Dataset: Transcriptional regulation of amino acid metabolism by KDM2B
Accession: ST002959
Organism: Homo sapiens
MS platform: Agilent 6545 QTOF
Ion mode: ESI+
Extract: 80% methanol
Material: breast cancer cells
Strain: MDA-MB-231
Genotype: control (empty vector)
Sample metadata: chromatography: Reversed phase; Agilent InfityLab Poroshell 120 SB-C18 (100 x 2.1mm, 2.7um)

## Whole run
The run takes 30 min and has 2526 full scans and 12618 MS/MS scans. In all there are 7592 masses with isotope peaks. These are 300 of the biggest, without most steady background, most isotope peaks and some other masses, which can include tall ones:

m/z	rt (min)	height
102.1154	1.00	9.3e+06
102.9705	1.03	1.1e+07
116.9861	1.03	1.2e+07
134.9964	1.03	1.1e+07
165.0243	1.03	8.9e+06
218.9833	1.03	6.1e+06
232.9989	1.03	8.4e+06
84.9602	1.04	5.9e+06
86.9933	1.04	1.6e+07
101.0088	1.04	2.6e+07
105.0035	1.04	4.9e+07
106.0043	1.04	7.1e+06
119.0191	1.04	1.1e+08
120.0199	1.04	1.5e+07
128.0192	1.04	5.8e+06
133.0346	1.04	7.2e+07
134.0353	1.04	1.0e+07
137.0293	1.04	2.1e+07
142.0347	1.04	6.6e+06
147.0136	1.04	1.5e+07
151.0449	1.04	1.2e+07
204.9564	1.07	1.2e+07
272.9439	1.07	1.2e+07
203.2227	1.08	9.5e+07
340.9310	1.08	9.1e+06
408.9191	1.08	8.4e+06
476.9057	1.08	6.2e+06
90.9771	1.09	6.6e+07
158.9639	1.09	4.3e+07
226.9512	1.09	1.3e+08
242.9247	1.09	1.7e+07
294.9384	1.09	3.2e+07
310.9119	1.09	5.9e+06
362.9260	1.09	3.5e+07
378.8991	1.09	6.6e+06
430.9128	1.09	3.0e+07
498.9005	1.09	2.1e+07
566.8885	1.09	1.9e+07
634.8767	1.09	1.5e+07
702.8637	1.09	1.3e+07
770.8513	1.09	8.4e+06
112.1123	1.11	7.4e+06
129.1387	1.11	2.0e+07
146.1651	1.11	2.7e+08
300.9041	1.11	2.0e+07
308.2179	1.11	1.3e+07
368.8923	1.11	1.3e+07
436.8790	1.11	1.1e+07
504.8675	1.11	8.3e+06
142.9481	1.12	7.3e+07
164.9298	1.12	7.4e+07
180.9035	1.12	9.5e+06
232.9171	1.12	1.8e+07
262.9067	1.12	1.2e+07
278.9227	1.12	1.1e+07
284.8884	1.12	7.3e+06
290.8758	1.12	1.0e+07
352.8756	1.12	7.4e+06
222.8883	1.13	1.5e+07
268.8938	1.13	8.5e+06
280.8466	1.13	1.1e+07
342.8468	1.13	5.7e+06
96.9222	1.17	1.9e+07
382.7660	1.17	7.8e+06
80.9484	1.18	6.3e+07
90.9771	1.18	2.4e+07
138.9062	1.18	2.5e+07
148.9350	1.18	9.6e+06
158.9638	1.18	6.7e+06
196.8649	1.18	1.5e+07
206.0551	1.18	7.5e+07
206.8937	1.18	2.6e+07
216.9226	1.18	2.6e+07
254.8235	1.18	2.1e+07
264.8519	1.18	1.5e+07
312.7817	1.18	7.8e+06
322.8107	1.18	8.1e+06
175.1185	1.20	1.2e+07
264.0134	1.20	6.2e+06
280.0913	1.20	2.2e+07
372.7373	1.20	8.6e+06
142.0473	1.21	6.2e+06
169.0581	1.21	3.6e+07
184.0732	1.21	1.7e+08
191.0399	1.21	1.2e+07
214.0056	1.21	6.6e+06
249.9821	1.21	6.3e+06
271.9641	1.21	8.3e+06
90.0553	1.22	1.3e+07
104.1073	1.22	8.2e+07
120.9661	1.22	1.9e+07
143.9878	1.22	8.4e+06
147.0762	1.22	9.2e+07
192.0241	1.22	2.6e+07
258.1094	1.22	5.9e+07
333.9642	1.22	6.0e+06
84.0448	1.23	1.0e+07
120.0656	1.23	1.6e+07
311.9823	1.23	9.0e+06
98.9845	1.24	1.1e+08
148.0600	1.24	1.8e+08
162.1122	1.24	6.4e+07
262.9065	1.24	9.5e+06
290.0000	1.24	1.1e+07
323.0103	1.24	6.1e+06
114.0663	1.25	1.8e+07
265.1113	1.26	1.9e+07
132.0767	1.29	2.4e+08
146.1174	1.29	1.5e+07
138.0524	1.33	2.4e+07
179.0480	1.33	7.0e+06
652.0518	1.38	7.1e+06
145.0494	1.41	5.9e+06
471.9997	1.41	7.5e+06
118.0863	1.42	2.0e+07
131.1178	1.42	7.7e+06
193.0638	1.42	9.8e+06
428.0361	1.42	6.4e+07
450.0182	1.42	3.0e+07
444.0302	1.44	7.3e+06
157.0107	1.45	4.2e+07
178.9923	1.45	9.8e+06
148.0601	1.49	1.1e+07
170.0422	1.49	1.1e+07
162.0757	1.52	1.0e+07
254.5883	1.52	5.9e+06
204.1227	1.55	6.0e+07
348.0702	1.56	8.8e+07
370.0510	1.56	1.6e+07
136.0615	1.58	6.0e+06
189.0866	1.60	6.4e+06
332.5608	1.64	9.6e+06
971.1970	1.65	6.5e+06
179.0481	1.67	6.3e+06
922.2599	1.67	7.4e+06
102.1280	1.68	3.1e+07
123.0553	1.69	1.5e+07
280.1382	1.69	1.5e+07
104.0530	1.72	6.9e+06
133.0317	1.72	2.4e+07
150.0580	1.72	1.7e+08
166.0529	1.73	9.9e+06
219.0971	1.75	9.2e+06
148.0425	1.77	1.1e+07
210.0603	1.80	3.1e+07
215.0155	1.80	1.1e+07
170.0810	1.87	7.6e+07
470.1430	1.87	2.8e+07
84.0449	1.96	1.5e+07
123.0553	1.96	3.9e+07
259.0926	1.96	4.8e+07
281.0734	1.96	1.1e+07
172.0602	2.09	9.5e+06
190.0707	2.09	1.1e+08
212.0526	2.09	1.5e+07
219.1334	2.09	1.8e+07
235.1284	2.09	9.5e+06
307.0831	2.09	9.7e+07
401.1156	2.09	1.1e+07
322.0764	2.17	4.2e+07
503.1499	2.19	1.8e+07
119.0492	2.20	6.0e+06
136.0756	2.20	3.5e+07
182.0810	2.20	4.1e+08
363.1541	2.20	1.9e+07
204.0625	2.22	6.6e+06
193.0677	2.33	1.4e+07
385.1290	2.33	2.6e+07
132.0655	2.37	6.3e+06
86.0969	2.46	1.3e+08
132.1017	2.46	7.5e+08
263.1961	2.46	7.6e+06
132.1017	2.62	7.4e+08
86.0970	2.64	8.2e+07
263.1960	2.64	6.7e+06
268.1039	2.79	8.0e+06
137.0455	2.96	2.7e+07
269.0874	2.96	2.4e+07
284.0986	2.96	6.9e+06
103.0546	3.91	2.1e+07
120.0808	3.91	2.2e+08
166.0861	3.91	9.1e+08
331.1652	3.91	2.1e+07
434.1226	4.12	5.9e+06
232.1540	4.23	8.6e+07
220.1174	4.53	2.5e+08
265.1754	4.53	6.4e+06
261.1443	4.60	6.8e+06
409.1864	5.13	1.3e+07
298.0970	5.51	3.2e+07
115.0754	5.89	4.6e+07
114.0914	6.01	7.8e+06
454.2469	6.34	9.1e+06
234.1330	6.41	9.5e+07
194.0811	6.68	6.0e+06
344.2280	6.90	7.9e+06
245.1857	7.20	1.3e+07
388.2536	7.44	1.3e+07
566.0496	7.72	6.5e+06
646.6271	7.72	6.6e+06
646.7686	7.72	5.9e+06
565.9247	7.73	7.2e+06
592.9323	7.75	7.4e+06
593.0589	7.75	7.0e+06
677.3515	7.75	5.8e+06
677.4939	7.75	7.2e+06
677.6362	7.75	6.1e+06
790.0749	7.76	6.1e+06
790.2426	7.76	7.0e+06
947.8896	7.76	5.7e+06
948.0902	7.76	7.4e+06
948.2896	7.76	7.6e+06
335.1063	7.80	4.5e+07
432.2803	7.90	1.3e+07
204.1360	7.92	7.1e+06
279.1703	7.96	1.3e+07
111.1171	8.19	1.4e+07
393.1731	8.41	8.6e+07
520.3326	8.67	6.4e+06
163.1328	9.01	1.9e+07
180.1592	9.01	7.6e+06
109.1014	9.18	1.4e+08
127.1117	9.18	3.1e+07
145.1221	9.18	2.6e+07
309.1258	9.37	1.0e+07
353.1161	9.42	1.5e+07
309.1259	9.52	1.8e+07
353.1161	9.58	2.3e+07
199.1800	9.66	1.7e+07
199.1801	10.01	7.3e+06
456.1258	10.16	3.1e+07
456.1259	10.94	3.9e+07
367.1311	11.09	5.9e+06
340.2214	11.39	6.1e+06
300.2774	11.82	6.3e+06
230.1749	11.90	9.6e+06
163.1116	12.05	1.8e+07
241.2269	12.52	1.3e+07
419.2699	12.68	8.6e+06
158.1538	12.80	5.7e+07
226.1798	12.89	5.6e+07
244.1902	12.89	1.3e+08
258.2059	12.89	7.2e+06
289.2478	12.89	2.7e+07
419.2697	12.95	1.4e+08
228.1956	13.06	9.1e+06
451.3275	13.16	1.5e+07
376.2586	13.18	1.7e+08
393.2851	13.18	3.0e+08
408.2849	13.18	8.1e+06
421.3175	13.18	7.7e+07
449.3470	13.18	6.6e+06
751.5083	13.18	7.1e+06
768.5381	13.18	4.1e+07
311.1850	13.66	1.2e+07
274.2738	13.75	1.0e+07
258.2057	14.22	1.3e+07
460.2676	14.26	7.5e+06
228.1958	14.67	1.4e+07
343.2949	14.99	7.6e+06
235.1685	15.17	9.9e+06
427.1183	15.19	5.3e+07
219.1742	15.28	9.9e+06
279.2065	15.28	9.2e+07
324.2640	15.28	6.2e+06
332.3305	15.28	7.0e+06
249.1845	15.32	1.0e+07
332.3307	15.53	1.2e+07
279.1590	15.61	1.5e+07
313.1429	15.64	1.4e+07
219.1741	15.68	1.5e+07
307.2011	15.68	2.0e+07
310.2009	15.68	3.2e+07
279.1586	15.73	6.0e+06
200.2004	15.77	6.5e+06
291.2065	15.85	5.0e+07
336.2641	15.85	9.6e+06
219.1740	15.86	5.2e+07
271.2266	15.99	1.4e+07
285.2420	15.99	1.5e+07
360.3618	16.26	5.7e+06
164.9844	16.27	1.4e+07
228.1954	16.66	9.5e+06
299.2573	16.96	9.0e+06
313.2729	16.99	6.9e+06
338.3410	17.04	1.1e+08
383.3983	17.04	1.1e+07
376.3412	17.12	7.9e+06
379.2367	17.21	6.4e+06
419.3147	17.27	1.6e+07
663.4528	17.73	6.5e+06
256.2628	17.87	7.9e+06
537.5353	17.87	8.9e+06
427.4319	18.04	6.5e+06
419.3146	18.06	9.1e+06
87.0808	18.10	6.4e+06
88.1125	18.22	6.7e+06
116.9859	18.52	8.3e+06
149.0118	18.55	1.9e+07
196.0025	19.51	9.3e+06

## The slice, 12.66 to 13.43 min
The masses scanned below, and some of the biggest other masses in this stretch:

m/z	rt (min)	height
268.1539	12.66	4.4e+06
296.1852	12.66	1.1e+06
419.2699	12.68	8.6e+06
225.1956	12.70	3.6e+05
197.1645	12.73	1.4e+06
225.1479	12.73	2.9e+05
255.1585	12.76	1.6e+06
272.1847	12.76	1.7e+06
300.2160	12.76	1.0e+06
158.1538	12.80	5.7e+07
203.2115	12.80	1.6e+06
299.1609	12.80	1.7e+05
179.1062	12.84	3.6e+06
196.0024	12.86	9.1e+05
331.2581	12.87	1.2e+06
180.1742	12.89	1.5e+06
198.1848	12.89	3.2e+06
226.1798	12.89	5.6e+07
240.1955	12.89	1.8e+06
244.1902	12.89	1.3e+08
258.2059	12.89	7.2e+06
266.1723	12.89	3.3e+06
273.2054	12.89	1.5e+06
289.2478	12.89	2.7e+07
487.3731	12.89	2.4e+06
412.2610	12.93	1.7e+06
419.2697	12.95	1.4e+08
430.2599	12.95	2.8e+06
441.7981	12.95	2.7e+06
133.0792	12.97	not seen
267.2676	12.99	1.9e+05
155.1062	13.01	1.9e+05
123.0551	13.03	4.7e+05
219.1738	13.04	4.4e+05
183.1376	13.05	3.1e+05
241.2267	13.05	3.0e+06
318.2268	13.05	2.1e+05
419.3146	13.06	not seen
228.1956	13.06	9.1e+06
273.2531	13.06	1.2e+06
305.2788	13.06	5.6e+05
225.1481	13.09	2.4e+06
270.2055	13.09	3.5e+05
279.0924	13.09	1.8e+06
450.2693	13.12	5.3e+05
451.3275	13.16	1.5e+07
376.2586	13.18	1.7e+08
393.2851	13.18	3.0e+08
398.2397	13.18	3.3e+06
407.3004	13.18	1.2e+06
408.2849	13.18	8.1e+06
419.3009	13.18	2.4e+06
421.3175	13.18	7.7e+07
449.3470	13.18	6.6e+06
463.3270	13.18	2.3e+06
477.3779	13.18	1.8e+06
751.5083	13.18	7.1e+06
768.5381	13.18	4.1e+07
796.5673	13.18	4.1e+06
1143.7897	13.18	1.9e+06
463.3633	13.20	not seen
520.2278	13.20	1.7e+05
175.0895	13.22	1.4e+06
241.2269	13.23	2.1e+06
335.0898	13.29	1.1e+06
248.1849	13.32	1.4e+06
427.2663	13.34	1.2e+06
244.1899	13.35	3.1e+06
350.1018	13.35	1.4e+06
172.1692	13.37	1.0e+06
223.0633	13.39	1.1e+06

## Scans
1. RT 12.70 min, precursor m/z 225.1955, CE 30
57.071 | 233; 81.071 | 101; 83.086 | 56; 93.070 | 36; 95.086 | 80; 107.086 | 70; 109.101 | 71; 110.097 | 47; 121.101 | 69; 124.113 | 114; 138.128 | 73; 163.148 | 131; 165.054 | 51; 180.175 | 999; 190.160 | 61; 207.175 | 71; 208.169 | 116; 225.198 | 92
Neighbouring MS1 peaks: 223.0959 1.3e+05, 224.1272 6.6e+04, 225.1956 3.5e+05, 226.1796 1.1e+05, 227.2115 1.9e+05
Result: Ion formula C13H25N2O+; adduct and structure open. Confidence 0.99.
Annotated peaks: 225.198 C13H25N2O+ (precursor); 190.160 C13H20N+ (H2O + NH3 lost); 180.175 C12H22N+ (CH3NO lost); 163.148 C12H19+ (CH6N2O lost); 138.128 C9H16N+ (C4H9NO lost); 124.113 C8H14N+; 121.101 C9H13+; 110.097 C7H12N+; 109.101 C8H13+; 107.086 C8H11+; 95.086 C7H11+; 83.086 C6H11+; 81.071 C6H9+; 57.071 C4H9+

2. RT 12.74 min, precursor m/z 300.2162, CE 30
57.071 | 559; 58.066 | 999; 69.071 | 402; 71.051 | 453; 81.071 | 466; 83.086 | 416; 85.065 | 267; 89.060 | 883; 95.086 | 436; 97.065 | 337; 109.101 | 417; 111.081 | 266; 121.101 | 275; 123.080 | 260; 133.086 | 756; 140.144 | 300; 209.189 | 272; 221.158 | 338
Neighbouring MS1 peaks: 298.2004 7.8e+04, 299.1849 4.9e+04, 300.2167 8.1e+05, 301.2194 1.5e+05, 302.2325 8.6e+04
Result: Ion formula C16H30NO4+; adduct and structure open. Confidence 0.97.
Annotated peaks: 123.080 C8H11O+; 121.101 C9H13+; 111.081 C7H11O+; 109.101 C8H13+; 97.065 C6H9O+; 95.086 C7H11+; 85.065 C5H9O+; 83.086 C6H11+; 81.071 C6H9+; 57.071 C4H9+

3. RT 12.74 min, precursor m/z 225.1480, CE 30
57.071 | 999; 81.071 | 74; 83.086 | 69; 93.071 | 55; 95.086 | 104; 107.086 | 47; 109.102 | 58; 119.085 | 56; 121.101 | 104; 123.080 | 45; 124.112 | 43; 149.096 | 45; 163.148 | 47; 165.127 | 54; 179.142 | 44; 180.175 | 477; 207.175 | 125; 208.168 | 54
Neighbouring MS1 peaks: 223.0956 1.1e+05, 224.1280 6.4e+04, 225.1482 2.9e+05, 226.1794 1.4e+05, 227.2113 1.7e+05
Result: Tentative composition C13H21O3+. This spectrum alone may not be enough to confirm it. Confidence 0.81.
Annotated peaks: 163.148 C12H19+ (CH2O3 lost); 123.080 C8H11O+; 121.101 C9H13+; 119.085 C9H11+; 109.102 C8H13+; 107.086 C8H11+; 95.086 C7H11+; 93.071 C7H9+; 83.086 C6H11+; 81.071 C6H9+; 57.071 C4H9+

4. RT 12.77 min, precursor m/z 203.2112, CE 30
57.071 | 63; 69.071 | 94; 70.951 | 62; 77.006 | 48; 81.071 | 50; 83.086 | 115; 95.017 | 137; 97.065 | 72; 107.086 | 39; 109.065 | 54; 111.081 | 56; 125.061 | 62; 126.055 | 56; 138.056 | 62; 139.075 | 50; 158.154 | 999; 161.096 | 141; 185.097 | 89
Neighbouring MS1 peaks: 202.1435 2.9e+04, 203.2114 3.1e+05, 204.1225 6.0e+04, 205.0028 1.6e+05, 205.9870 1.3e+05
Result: Ion formula C11H27N2O+; adduct and structure open. Confidence 0.94.
Annotated peaks: 158.154 C9H20NO+ (C2H7N lost); 111.081 C7H11O+; 97.065 C6H9O+; 83.086 C6H11+; 81.071 C6H9+; 69.071 C5H9+; 57.071 C4H9+

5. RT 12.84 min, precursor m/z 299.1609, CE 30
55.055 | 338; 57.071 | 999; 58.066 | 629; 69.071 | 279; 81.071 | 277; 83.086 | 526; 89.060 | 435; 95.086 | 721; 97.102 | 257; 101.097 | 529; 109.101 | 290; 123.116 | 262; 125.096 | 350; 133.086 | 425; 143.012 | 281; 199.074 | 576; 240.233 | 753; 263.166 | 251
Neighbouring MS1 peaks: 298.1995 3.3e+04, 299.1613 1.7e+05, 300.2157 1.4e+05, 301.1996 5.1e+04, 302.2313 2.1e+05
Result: Tentatively Bis(2-butoxyethyl) hydrogen phosphate, CCCCOCCOP(=O)(O)OCCOCCCC or a related isomer (C12H27O6P, [M+H]+). Confidence 0.58.
Chance of each structure for C12H27O6P [M+H]+: Bis(2-butoxyethyl) hydrogen phosphate, CCCCOCCOP(=O)(O)OCCOCCCC: 0.43; other: 0.57
Annotated peaks: 199.074 C6H16O5P+; 143.012 C2H8O5P+; 133.086 C6H13O3+; 125.096 C8H13O+; 123.116 C9H15+; 109.101 C8H13+; 101.097 C6H13O+; 97.102 C7H13+; 95.086 C7H11+; 89.060 C4H9O2+; 83.086 C6H11+; 81.071 C6H9+; 57.071 C4H9+; 55.055 C4H7+

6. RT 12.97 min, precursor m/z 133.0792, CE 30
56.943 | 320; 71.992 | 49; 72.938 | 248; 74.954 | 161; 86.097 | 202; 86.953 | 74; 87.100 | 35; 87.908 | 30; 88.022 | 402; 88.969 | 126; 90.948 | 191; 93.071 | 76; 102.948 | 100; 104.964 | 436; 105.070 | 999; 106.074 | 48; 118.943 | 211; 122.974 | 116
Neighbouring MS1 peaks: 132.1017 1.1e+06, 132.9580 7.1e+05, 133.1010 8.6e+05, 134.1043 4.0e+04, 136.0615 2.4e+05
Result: Tentative composition C5H13N2S+. Much of the strong signal is not assigned to this ion.

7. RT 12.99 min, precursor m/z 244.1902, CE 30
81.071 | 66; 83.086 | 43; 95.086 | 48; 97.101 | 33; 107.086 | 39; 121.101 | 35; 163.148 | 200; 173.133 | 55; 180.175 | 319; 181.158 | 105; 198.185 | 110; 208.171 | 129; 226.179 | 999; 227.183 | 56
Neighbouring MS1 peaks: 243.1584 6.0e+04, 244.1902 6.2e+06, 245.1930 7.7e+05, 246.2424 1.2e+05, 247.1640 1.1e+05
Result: Likely formula C13H25NO3 ([M+H]+, ion C13H26NO3+).

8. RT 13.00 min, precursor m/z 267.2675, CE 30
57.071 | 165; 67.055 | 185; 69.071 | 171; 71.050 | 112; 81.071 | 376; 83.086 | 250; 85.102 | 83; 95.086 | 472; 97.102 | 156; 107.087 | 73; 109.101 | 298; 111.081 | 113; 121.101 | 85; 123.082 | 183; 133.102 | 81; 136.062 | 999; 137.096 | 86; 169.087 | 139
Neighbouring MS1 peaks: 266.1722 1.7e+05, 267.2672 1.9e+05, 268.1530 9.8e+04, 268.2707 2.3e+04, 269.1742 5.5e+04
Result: Ion formula C18H35O+; adduct and structure open. Confidence 1.00. Class: Fatty Acyls.
Annotated peaks: 121.101 C9H13+; 111.081 C7H11O+; 109.101 C8H13+; 107.087 C8H11+; 97.102 C7H13+; 95.086 C7H11+; 85.102 C6H13+; 83.086 C6H11+; 81.071 C6H9+; 71.050 C4H7O+; 69.071 C5H9+; 67.055 C5H7+; 57.071 C4H9+

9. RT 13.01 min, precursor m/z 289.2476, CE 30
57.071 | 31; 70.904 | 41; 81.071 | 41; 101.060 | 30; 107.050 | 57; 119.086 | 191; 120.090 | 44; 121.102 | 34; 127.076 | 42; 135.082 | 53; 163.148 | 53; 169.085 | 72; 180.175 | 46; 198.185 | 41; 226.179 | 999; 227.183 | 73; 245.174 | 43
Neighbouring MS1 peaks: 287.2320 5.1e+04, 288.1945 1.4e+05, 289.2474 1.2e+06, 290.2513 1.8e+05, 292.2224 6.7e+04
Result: Unassigned.

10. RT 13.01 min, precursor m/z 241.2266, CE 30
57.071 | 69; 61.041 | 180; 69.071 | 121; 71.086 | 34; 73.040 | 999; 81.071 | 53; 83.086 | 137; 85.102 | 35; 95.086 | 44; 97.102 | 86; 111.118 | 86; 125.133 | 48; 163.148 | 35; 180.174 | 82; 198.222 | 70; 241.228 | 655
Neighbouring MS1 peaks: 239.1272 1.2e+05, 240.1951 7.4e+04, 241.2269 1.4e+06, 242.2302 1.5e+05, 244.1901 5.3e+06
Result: Likely formula C14H28N2O ([M+H]+, ion C14H29N2O+). Confidence 0.87.
Chance of each structure for C14H28N2O [M+H]+: 4-undecylimidazolidin-2-one, CCCCCCCCCCCC1CNC(=O)N1: 0.08; 5,5-dipentyl-1,3-diazinan-2-one, CCCCCC1(CCCCC)CNC(=O)NC1: 0.07; 4,5,6-tri(propan-2-yl)-1,3-diazepan-2-one, CC(C)C1CNC(=O)NC(C(C)C)C1C(C)C: 0.04; CCCCCC1(CCCCC)CCNC(=O)N1 (in silico): 0.03; other: 0.78
Annotated peaks: 241.228 C14H29N2O+ (precursor); 198.222 C13H28N+ (HNCO lost); 125.133 C9H17+; 111.118 C8H15+; 97.102 C7H13+; 95.086 C7H11+; 83.086 C6H11+; 81.071 C6H9+; 73.040 C2H5N2O+; 69.071 C5H9+; 57.071 C4H9+

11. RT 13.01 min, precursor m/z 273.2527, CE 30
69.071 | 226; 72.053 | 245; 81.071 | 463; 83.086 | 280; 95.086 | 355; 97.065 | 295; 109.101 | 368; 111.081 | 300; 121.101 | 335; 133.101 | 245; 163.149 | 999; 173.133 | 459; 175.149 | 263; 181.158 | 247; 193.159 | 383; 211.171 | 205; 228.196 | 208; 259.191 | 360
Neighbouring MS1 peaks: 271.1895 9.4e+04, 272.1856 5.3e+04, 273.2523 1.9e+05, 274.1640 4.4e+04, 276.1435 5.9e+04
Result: Losses from the precursor: C2H7N to 228.196. By mass alone: 83.086 C6H11+, 69.071 C5H9+.

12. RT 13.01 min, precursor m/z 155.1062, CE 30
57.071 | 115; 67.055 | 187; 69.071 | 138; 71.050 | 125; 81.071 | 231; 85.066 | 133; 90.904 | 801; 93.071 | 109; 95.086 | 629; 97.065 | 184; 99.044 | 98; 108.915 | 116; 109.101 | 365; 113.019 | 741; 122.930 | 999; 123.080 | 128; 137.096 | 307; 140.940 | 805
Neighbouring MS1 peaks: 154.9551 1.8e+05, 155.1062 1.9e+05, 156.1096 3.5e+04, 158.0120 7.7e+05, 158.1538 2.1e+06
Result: Likely formula C9H14O2 ([M+H]+, ion C9H15O2+). Much of the strong signal is not assigned to this ion.

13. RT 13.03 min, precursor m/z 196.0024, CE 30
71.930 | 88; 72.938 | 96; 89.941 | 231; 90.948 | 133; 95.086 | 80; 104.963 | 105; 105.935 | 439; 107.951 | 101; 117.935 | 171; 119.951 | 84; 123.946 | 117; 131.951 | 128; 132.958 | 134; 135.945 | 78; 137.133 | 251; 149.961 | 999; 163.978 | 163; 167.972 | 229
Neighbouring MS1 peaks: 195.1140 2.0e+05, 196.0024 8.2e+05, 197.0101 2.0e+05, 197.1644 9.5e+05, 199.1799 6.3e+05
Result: Reads as inorganic or metal-containing ion. Confidence 0.80.

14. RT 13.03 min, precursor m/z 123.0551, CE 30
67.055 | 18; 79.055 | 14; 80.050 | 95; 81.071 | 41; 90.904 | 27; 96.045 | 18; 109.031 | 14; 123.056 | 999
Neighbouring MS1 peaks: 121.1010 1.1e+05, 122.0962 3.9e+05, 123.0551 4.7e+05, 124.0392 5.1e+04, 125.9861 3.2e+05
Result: Likely Nicotinamide, NC(=O)c1cccnc1 (C6H6N2O, [M+H]+). Confidence 0.88. Class: Pyridines and derivatives.
Chance of each structure for C6H6N2O [M+H]+: Nicotinamide, NC(=O)c1cccnc1: 0.88; Isonicotinamide, NC(=O)c1ccncc1: 0.06; other: 0.06
Annotated peaks: 123.056 C6H7N2O+ (precursor); 96.045 C5H6NO+ (HCN lost); 80.050 C5H6N+ (HNCO lost); 67.055 C5H7+ (CN2O lost)

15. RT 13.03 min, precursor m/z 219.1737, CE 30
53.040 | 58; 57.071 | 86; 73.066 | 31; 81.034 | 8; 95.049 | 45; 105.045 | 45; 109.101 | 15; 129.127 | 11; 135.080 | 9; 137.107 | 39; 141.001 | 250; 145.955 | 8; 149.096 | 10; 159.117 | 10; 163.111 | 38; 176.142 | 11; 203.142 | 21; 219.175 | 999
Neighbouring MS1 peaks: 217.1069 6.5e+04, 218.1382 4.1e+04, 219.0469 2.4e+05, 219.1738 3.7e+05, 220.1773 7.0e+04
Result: Tentative composition C15H23O+.

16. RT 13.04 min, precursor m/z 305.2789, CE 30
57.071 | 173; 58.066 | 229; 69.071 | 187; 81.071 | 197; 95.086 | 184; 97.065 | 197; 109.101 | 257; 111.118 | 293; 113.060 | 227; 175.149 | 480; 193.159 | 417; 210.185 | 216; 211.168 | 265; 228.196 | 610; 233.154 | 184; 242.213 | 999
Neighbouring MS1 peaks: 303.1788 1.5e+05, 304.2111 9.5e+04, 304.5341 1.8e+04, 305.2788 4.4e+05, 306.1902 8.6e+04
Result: By mass alone: 97.065 C6H9O+, 95.086 C7H11+, 81.071 C6H9+, 69.071 C5H9+. Tentative formulas, best first: C16H37N2O3+ 0.39.

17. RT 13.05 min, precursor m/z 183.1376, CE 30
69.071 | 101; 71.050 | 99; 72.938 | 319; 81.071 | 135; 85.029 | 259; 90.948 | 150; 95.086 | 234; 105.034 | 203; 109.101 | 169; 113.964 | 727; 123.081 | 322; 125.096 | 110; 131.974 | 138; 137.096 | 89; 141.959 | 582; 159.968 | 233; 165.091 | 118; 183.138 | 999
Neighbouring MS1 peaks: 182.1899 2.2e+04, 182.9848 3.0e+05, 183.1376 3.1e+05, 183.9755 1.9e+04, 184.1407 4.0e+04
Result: Likely formula C11H18O2 ([M+H]+, ion C11H19O2+). Much of the strong signal is not assigned to this ion.

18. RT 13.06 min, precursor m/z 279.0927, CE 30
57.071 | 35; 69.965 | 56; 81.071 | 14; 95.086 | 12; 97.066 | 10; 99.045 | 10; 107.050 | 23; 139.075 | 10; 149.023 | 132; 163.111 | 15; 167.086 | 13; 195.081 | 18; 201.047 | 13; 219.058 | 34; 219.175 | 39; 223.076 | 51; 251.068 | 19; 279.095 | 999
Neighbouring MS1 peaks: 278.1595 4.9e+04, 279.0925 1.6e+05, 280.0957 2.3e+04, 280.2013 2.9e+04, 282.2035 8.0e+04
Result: Tentative composition C18H16OP+.

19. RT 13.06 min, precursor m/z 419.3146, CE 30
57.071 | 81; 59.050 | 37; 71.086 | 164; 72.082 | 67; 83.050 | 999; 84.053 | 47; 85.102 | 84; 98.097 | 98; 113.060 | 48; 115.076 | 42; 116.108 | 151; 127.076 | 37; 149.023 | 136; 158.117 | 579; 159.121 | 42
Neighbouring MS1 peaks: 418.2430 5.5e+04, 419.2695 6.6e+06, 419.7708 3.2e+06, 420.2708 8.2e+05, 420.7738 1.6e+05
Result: Likely formula C26H42O4 ([M+H]+, ion C26H43O4+). Confidence 0.74.
Chance of each structure for C26H42O4 [M+H]+: Diisononyl phthalate, CC(C)CCCCCCOC(=O)c1ccccc1C(=O)OCCCCCCC(C)C: 0.08; Octyl decyl phthalate, CCCCCCCCCCOC(=O)c1ccccc1C(=O)OCCCCCCCC: 0.04; Maxacalcitol, C=C1C(=CC=C2CCCC3(C)C2CCC3C(C)OCCC(C)(C)O)CC(O)CC1O: 0.04; other: 0.84
Annotated peaks: 149.023 C8H5O3+; 115.076 C6H11O2+; 113.060 C6H9O2+; 85.102 C6H13+; 83.050 C5H7O+; 71.086 C5H11+; 57.071 C4H9+

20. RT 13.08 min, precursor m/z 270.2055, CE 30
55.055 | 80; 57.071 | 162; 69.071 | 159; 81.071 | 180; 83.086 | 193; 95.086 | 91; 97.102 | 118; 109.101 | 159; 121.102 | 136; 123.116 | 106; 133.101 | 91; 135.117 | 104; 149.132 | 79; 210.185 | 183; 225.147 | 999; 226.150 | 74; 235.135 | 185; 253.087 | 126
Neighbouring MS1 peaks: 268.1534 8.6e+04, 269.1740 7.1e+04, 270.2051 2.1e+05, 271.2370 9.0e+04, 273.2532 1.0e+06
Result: Ion formula C15H28NO3+; adduct and structure open. This ion alone may not settle the call. Confidence 0.94.
Annotated peaks: 210.185 C13H24NO+ (C2H4O2 lost); 135.117 C10H15+; 133.101 C10H13+; 123.116 C9H15+; 121.102 C9H13+; 109.101 C8H13+; 97.102 C7H13+; 95.086 C7H11+; 83.086 C6H11+; 81.071 C6H9+; 69.071 C5H9+; 57.071 C4H9+; 55.055 C4H7+

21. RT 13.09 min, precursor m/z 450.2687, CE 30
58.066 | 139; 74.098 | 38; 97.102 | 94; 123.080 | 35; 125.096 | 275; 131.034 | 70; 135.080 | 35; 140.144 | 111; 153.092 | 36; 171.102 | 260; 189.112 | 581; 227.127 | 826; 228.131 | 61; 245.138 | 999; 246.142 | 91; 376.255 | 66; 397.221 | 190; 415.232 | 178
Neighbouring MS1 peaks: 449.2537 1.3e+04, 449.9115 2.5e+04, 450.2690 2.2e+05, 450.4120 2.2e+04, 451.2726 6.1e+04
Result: Ion formula C21H40NO9+; adduct and structure open.

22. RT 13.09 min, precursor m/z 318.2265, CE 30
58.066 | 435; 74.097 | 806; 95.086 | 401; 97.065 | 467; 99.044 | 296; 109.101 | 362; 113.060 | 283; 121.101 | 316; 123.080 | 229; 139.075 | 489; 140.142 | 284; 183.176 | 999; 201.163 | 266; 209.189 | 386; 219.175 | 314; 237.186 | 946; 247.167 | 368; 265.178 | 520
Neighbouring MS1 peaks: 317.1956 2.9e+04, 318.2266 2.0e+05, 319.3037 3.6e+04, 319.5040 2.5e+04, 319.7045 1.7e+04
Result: Tentative composition C16H32NO5+. Confidence 0.63.
Annotated peaks: 237.186 C15H25O2+; 219.175 C15H23O+; 139.075 C8H11O2+; 123.080 C8H11O+; 121.101 C9H13+; 113.060 C6H9O2+; 109.101 C8H13+; 99.044 C5H7O2+; 97.065 C6H9O+; 95.086 C7H11+

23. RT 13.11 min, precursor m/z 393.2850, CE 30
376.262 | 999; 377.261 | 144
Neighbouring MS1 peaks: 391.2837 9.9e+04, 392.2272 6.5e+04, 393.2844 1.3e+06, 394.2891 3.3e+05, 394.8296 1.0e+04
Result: Tentative composition C21H37N4O3+.

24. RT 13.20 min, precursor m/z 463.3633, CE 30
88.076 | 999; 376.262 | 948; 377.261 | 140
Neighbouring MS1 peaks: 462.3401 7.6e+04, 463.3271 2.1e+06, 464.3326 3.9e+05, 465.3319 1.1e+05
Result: Tentative formulas, best first: C26H47N4O3+ 0.61. The first would be C26H46N4O3 as [M+H]+. If C26H47N4O3+: assigned product ions: 376.262 C21H34N3O3+, 88.076 C4H10NO+.

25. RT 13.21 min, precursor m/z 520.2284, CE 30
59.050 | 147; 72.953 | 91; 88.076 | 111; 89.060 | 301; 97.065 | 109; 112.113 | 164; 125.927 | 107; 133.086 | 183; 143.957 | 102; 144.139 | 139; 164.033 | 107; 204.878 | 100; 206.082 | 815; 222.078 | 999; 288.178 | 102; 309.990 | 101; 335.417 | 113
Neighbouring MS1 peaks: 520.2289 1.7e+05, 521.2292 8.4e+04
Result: By mass alone: 144.139 C8H18NO+, 133.086 C6H13O3+, 112.113 C7H14N+, 97.065 C6H9O+, 89.060 C4H9O2+, 88.076 C4H10NO+.

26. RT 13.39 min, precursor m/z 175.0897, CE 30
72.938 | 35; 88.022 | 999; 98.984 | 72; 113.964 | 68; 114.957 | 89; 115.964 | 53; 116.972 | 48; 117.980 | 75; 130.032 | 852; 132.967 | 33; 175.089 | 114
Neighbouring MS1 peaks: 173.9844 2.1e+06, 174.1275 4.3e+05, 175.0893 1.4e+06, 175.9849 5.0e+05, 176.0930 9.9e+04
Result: Likely formula C7H14N2OS ([M+H]+, ion C7H15N2OS+). Confidence 0.89.
Chance of each structure for C7H14N2OS [M+H]+: N,N-dimethylmorpholine-4-carbothioamide, CN(C)C(=S)N1CCOCC1: 0.37; other: 0.63
Annotated peaks: 175.089 C7H15N2OS+ (precursor); 130.032 C5H8NOS+ (C2H7N lost); 88.022 C3H6NS+ (C4H9NO lost)

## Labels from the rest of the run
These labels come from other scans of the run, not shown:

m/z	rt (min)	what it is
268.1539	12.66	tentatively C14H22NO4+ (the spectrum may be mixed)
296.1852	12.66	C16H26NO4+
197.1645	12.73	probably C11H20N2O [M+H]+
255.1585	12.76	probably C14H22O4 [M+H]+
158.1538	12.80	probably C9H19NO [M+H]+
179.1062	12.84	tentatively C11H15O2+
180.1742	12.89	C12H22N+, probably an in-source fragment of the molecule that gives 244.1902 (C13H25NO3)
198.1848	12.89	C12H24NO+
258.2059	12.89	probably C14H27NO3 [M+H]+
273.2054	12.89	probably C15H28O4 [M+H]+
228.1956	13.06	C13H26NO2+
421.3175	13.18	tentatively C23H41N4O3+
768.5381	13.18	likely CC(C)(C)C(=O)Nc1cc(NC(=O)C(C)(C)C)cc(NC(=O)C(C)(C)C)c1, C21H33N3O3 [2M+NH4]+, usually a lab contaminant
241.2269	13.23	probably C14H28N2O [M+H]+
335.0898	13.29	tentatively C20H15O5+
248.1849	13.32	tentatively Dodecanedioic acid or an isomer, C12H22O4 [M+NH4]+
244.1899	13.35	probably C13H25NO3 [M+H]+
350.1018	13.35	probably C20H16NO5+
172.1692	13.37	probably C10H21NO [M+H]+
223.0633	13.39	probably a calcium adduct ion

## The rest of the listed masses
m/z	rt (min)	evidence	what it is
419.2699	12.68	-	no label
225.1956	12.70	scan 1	C13H25N2O+
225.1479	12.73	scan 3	tentatively C13H21O3+
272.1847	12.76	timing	probably [M+NH4]+ of the molecule that gives 255.1585 (C14H22O4)
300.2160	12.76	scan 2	C16H30NO4+
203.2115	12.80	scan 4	C11H27N2O+
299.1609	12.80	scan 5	tentatively Bis(2-butoxyethyl) hydrogen phosphate or an isomer, C12H27O6P [M+H]+, usually a lab contaminant
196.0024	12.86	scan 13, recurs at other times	probably an inorganic or metal-containing ion (perhaps background, or a peak's tail)
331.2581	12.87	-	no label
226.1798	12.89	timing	probably [M+H-H2O]+ of the molecule that gives 244.1902 (C13H25NO3)
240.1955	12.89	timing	probably [M+H-H2O]+ of the molecule that gives 258.2059 (C14H27NO3)
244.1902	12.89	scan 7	probably C13H25NO3 [M+H]+
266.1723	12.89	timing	probably [M+Na]+ of the molecule that gives 244.1902 (C13H25NO3)
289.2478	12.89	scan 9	no label
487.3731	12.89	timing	probably [2M+H]+ of the molecule that gives 244.1902 (C13H25NO3)
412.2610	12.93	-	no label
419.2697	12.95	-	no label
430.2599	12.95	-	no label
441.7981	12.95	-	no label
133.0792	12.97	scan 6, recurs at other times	tentatively C5H13N2S+ (the spectrum may be mixed) (not in the survey scan, so doubtful) (perhaps background, or a peak's tail)
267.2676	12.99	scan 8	C18H35O+
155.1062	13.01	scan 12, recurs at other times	probably C9H14O2 [M+H]+ (the spectrum may be mixed) (perhaps background, or a peak's tail)
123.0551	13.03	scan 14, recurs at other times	likely Nicotinamide, C6H6N2O [M+H]+ (perhaps background, or a peak's tail)
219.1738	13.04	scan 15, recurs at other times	tentatively C15H23O+ (perhaps background, or a peak's tail)
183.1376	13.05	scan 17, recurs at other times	probably C11H18O2 [M+H]+ (the spectrum may be mixed) (perhaps background, or a peak's tail)
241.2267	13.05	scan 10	probably C14H28N2O [M+H]+
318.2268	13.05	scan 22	tentatively C16H32NO5+
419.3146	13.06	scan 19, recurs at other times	probably C26H42O4 [M+H]+ (not in the survey scan, so doubtful) (perhaps background, or a peak's tail)
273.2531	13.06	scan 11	no label
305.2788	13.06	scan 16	no label
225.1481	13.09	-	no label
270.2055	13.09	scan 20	probably C15H28NO3+
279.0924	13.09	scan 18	tentatively C18H16OP+
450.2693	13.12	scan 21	probably C21H40NO9+
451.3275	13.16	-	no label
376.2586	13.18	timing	probably [M+H]+ of the molecule that gives 768.5381 (C21H33N3O3), usually a lab contaminant
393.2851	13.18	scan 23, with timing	probably [M+NH4]+ of the molecule that gives 768.5381 (C21H33N3O3), usually a lab contaminant
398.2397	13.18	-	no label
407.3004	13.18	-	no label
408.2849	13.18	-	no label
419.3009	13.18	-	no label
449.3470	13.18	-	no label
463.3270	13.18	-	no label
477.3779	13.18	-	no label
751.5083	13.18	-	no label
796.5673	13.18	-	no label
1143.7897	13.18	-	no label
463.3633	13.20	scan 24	no label
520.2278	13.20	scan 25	no label
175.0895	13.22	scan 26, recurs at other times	probably C7H14N2OS [M+H]+ (perhaps background, or a peak's tail)
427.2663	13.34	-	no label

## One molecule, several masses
- At 12.76 min, 2 masses probably come from one molecule, C14H22O4: 255.1585 [M+H]+ and 272.1847 [M+NH4]+.
- At 12.89 min, 5 masses probably come from one molecule, C13H25NO3: 244.1902 [M+H]+, 266.1723 [M+Na]+, 226.1798 [M+H-H2O]+, 487.3731 [2M+H]+ and 180.1742 fragment.
- At 12.89 min, 2 masses probably come from one molecule, C14H27NO3: 258.2059 [M+H]+ and 240.1955 [M+H-H2O]+.
- At 13.18 min, 3 masses probably come from one molecule, likely CC(C)(C)C(=O)Nc1cc(NC(=O)C(C)(C)C)cc(NC(=O)C(C)(C)C)c1 (C21H33N3O3), usually a lab contaminant: 768.5381 [2M+NH4]+, 376.2586 [M+H]+ and 393.2851 [M+NH4]+.